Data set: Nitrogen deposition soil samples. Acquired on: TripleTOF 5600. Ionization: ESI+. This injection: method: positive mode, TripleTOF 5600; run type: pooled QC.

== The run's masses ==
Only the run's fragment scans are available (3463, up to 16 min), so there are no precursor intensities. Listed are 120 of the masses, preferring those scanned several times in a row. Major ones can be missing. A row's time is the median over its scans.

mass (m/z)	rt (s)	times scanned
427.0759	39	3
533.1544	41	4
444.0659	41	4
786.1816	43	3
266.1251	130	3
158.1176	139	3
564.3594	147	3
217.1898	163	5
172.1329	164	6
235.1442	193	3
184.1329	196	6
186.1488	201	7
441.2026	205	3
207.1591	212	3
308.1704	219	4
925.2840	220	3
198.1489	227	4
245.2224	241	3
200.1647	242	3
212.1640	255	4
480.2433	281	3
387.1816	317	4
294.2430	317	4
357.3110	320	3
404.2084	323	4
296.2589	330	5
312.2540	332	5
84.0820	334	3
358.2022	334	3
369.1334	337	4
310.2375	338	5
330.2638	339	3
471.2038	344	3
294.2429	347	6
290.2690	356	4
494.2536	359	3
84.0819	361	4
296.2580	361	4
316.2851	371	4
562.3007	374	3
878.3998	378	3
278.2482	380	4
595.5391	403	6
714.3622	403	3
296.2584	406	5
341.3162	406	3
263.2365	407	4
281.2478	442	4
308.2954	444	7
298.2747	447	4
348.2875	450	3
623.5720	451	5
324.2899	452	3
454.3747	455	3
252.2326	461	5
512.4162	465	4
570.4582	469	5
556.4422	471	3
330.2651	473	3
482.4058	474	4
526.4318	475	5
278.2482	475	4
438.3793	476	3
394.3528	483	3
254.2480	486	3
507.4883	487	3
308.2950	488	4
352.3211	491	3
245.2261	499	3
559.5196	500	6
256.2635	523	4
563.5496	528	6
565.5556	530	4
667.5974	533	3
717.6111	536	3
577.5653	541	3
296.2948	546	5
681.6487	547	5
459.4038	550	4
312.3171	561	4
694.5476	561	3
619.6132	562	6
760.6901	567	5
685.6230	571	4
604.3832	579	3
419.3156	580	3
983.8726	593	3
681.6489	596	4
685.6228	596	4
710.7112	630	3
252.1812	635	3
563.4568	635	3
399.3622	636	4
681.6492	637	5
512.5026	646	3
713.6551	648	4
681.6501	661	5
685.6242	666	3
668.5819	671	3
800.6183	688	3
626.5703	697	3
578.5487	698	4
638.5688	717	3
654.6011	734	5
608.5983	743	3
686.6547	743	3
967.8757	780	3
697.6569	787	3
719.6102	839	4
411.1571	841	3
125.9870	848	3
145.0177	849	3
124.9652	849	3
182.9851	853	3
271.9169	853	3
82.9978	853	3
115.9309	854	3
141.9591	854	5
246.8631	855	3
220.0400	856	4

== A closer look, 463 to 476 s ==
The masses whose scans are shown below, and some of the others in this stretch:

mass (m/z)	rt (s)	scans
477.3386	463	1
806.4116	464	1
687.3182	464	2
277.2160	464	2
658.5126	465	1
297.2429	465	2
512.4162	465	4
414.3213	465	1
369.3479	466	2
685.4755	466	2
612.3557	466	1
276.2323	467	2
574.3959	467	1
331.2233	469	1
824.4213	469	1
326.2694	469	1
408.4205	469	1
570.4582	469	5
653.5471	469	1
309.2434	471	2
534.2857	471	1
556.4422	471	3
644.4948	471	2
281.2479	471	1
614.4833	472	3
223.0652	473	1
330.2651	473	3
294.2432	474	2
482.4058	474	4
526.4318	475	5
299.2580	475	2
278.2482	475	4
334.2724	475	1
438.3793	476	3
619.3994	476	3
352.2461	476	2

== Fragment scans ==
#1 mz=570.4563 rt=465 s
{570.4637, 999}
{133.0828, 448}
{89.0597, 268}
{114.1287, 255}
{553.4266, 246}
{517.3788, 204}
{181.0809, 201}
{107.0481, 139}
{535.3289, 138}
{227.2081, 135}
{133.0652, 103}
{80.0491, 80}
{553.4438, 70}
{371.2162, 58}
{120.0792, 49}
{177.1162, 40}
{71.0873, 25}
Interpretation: Fragments with one fitting formula: 114.1287 C7H16N+, 89.0597 C4H9O2+. Often a marker: 89.0597 (polyethylene glycol unit); isomers are possible. No confident formula. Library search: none.

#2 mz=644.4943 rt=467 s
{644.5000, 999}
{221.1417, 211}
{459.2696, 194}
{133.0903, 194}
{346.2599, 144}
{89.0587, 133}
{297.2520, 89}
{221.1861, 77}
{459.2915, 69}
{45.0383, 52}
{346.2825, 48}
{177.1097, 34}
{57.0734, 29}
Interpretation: Ion formula probably C32H70NO11+.

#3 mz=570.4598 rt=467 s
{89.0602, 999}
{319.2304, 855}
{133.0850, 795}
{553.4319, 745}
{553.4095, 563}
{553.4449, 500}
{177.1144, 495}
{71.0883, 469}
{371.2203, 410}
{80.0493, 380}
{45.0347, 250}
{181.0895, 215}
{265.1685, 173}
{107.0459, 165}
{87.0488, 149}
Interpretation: Ion formula probably C29H64NO9+. This scan alone may not settle the call. (p = 0.81).
Annotated peaks:
45.0347: C2H5O+
89.0602: C4H9O2+
133.0850: C6H13O3+
553.4319: C29H61O9+ loss of NH3

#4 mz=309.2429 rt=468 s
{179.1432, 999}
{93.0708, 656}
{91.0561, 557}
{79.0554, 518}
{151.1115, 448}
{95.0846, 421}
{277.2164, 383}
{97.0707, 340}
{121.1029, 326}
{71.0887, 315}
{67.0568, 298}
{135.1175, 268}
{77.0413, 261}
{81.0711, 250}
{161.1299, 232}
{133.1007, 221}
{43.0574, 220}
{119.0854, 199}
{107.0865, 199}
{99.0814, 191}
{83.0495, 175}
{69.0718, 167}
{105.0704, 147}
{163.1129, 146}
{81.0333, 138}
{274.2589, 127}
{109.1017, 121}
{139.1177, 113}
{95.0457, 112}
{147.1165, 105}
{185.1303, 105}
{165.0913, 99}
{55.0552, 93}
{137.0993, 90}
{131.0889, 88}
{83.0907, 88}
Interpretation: A weak lead: FA 18:3;O methyl ester, C19H32O3, [M+H]+. (p = 0.62).
Annotated peaks:
55.0552: C4H7+
79.0554: C6H7+
81.0333: C5H5O+
81.0711: C6H9+
83.0495: C5H7O+
93.0708: C7H9+
95.0846: C7H11+
99.0814: C6H11O+
105.0704: C8H9+
107.0865: C8H11+
109.1017: C8H13+
119.0854: C9H11+ loss of C10H22O3
133.1007: C10H13+ loss of C9H20O3
135.1175: C10H15+ loss of C9H18O3
147.1165: C11H15+ loss of C8H18O3
151.1115: C10H15O+ loss of C9H18O2
163.1129: C11H15O+ loss of C8H18O2
165.0913: C10H13O2+ loss of C9H20O
179.1432: C12H19O+ loss of C7H14O2
277.2164: C18H29O2+ loss of CH4O

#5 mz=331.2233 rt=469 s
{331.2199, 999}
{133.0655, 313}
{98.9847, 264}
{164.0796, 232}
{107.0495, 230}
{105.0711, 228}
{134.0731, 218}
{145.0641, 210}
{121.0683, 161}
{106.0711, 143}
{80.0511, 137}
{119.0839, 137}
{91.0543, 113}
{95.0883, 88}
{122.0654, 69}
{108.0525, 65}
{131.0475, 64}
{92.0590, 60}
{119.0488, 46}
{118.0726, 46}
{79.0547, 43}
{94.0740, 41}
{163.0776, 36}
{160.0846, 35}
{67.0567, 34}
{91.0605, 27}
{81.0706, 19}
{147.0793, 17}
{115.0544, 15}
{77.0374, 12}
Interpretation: Appears at about the same time as scan 4, and together they fit one molecule, C19H32O3, as [M+H]+ there and [M+Na]+ here. From this scan alone: Fragments with one fitting formula: 105.0711 C8H9+, 91.0543 C7H7+, 81.0706 C6H9+, 79.0547 C6H7+. Often a marker: 91.0543 (benzyl or tropylium); isomers are possible. Candidate ion formulas, none certain: C19H32NaO3+ 0.13. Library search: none.

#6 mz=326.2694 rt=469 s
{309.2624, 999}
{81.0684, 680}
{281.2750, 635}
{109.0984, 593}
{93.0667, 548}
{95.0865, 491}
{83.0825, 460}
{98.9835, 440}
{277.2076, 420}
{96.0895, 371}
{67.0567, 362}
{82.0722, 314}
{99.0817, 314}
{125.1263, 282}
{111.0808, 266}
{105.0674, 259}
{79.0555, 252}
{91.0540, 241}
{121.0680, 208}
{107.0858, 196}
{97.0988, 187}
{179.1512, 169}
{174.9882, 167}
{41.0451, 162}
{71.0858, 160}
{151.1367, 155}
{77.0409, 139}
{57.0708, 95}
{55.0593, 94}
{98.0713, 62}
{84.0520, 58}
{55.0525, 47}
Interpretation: Ion formula probably C19H36NO3+. Much of the strong signal is not assigned to this ion.

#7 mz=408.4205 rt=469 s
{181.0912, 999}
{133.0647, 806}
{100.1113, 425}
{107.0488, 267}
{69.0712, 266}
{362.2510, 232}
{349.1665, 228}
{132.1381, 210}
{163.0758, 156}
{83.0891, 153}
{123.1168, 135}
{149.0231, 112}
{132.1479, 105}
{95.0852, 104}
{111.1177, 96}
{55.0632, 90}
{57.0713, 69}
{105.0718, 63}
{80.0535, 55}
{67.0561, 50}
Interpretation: Fragments with one fitting formula: 132.1381 C7H18NO+, 123.1168 C9H15+, 111.1177 C8H15+, 100.1113 C6H14N+, 69.0712 C5H9+, 57.0713 C4H9+. No confident formula. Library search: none.

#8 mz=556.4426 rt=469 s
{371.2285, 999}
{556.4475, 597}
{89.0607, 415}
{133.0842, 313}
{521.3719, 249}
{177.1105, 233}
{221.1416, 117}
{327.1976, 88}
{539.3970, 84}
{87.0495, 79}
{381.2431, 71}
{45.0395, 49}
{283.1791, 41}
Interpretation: [M+NH4]+ of C28H58O9; probably Octaethylene glycol monododecyl ether, CCCCCCCCCCCCOCCOCCOCCOCCOCCOCCOCCOCCO or a near isomer. This scan alone may not settle the call. (p = 0.70).
Annotated peaks:
89.0607: C4H9O2+
371.2285: C16H35O9+ loss of C12H27N
556.4475: C28H62NO9+ precursor

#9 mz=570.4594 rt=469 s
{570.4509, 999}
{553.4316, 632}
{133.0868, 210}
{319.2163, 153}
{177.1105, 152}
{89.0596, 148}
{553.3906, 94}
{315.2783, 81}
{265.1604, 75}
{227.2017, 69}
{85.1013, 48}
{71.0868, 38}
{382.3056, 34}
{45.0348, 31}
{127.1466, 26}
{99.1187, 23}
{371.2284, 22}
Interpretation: Losses from the precursor: NH3 to 553.4316. Fragments with one fitting formula: 89.0596 C4H9O2+, 85.1013 C6H13+, 71.0868 C5H11+. Often a marker: 89.0596 (polyethylene glycol unit); isomers are possible. No confident formula. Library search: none.

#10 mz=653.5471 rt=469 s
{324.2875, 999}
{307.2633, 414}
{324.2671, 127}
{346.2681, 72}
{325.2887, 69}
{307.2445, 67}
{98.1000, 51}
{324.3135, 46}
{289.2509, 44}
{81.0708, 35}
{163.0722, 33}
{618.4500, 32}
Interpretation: Candidate ion formulas, none certain: C38H73N2O6+ 0.10. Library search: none.

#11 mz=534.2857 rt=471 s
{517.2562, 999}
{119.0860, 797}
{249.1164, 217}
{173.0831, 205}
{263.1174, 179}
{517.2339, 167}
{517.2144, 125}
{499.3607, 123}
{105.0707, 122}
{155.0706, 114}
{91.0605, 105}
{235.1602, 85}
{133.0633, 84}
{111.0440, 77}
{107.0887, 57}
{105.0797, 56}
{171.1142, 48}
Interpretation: Fragments with one fitting formula: 119.0860 C9H11+, 105.0707 C8H9+. No confident formula. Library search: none.

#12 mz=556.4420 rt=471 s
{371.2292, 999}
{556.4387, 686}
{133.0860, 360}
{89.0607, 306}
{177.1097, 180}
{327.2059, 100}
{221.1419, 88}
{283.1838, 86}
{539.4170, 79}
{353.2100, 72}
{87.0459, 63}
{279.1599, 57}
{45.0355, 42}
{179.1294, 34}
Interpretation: [M+NH4]+ of C28H58O9; probably Octaethylene glycol monododecyl ether, CCCCCCCCCCCCOCCOCCOCCOCCOCCOCCOCCOCCO or a near isomer. (p = 0.70).
Annotated peaks:
89.0607: C4H9O2+
133.0860: C6H13O3+
279.1599: C16H23O4+
371.2292: C16H35O9+ loss of C12H27N
539.4170: C28H59O9+ loss of NH3
556.4387: C28H62NO9+ precursor

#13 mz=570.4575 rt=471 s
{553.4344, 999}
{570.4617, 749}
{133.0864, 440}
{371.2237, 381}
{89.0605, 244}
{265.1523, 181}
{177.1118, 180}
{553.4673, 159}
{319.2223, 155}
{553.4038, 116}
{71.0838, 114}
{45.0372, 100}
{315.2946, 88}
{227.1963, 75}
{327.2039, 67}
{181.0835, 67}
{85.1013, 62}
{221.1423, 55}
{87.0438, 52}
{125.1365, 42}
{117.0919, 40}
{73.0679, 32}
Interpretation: C29H64NO9+; most likely C29H60O9 as [M+NH4]+. No structure assigned. (p = 0.89). Class: Organooxygen compounds.
Annotated peaks:
85.1013: C6H13+
87.0438: C4H7O2+
89.0605: C4H9O2+
117.0919: C6H13O2+
133.0864: C6H13O3+
177.1118: C8H17O4+
327.2039: C14H31O8+
553.4344: C29H61O9+ loss of NH3
570.4617: C29H64NO9+ precursor
Structure candidates for C29H60O9 [M+NH4]+, most likely first:
CCCCCCCCCCCCCOCCOCCOCCOCCOCCOCCOCCOCCO 0.33
CC(C)CCCCCCCCCCOCCOCCOCCOCCOCCOCCOCCOCCO 0.07
something else 0.60

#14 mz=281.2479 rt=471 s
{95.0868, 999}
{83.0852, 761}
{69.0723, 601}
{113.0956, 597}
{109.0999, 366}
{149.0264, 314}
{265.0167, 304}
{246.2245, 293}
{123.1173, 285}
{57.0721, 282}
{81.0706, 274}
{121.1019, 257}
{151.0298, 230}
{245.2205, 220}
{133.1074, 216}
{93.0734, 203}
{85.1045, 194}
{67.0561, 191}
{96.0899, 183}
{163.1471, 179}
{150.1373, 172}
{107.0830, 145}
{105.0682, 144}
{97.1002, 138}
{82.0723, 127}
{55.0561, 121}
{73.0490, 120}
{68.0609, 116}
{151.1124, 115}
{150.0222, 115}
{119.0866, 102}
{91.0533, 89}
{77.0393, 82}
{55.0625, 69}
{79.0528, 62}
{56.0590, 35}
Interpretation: The ion is C18H33O2+. This scan alone may not settle the call.

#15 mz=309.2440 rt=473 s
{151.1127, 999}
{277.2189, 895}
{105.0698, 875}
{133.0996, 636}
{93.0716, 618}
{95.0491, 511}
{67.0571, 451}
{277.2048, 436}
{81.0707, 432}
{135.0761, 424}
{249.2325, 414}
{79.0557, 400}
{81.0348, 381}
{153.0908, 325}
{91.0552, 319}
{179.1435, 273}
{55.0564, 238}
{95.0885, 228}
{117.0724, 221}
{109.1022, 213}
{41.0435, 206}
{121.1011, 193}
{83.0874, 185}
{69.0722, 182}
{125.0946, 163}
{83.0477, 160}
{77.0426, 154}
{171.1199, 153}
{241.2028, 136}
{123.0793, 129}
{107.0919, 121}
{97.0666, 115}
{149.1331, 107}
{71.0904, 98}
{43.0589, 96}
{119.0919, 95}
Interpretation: Ion formula probably C19H33O3+.

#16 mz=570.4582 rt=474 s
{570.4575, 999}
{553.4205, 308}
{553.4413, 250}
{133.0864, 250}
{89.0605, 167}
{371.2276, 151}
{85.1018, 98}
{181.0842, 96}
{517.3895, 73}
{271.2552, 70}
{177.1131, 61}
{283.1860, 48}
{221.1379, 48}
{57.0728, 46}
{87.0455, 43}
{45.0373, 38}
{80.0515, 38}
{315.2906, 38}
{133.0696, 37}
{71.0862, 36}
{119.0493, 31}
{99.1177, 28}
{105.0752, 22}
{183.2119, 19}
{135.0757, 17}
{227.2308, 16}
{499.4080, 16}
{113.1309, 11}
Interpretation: Ion formula probably C29H64NO9+.

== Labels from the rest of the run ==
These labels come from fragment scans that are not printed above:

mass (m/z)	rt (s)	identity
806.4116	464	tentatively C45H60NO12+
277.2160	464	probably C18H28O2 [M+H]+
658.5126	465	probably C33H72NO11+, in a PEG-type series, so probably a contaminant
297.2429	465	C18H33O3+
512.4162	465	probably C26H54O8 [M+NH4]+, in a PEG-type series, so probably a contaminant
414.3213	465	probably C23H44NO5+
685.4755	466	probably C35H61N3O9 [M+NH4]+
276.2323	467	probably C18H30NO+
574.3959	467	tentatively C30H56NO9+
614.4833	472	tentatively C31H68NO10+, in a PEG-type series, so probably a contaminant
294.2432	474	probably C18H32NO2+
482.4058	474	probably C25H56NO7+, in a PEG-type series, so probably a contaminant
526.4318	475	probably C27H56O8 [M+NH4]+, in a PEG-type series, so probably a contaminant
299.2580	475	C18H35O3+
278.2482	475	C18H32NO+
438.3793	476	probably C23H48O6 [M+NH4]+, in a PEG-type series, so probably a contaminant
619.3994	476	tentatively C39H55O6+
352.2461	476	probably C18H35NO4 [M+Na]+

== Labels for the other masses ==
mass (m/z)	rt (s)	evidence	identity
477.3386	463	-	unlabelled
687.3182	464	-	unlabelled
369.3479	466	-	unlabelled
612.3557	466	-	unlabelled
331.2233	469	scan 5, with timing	probably [M+Na]+ of the molecule that gives 309.2434 (tentatively FA 18:3;O methyl ester)
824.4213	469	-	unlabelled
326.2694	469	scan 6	tentatively C19H36NO3+ (the spectrum may be mixed)
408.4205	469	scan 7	unlabelled
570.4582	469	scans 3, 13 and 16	probably C29H60O9 [M+NH4]+, in a PEG-type series, so probably a contaminant
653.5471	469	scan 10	unlabelled
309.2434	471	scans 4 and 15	tentatively FA 18:3;O methyl ester, C19H32O3 [M+H]+
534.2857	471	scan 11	unlabelled
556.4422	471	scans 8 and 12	likely Octaethylene glycol monododecyl ether or an isomer, C28H58O9 [M+NH4]+, usually a lab contaminant
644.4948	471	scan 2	tentatively C32H70NO11+, in a PEG-type series, so probably a contaminant
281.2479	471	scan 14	probably C18H33O2+
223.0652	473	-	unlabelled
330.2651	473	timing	probably [M+H]+ of the molecule that gives 352.2461 (C18H35NO4)
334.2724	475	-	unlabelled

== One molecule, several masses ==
- At 471 s, 2 masses probably come from one molecule, tentatively FA 18:3;O methyl ester (C19H32O3): 309.2434 [M+H]+ and 331.2233 [M+Na]+.
- At 476 s, 2 masses probably come from one molecule, C18H35NO4: 352.2461 [M+Na]+ and 330.2651 [M+H]+.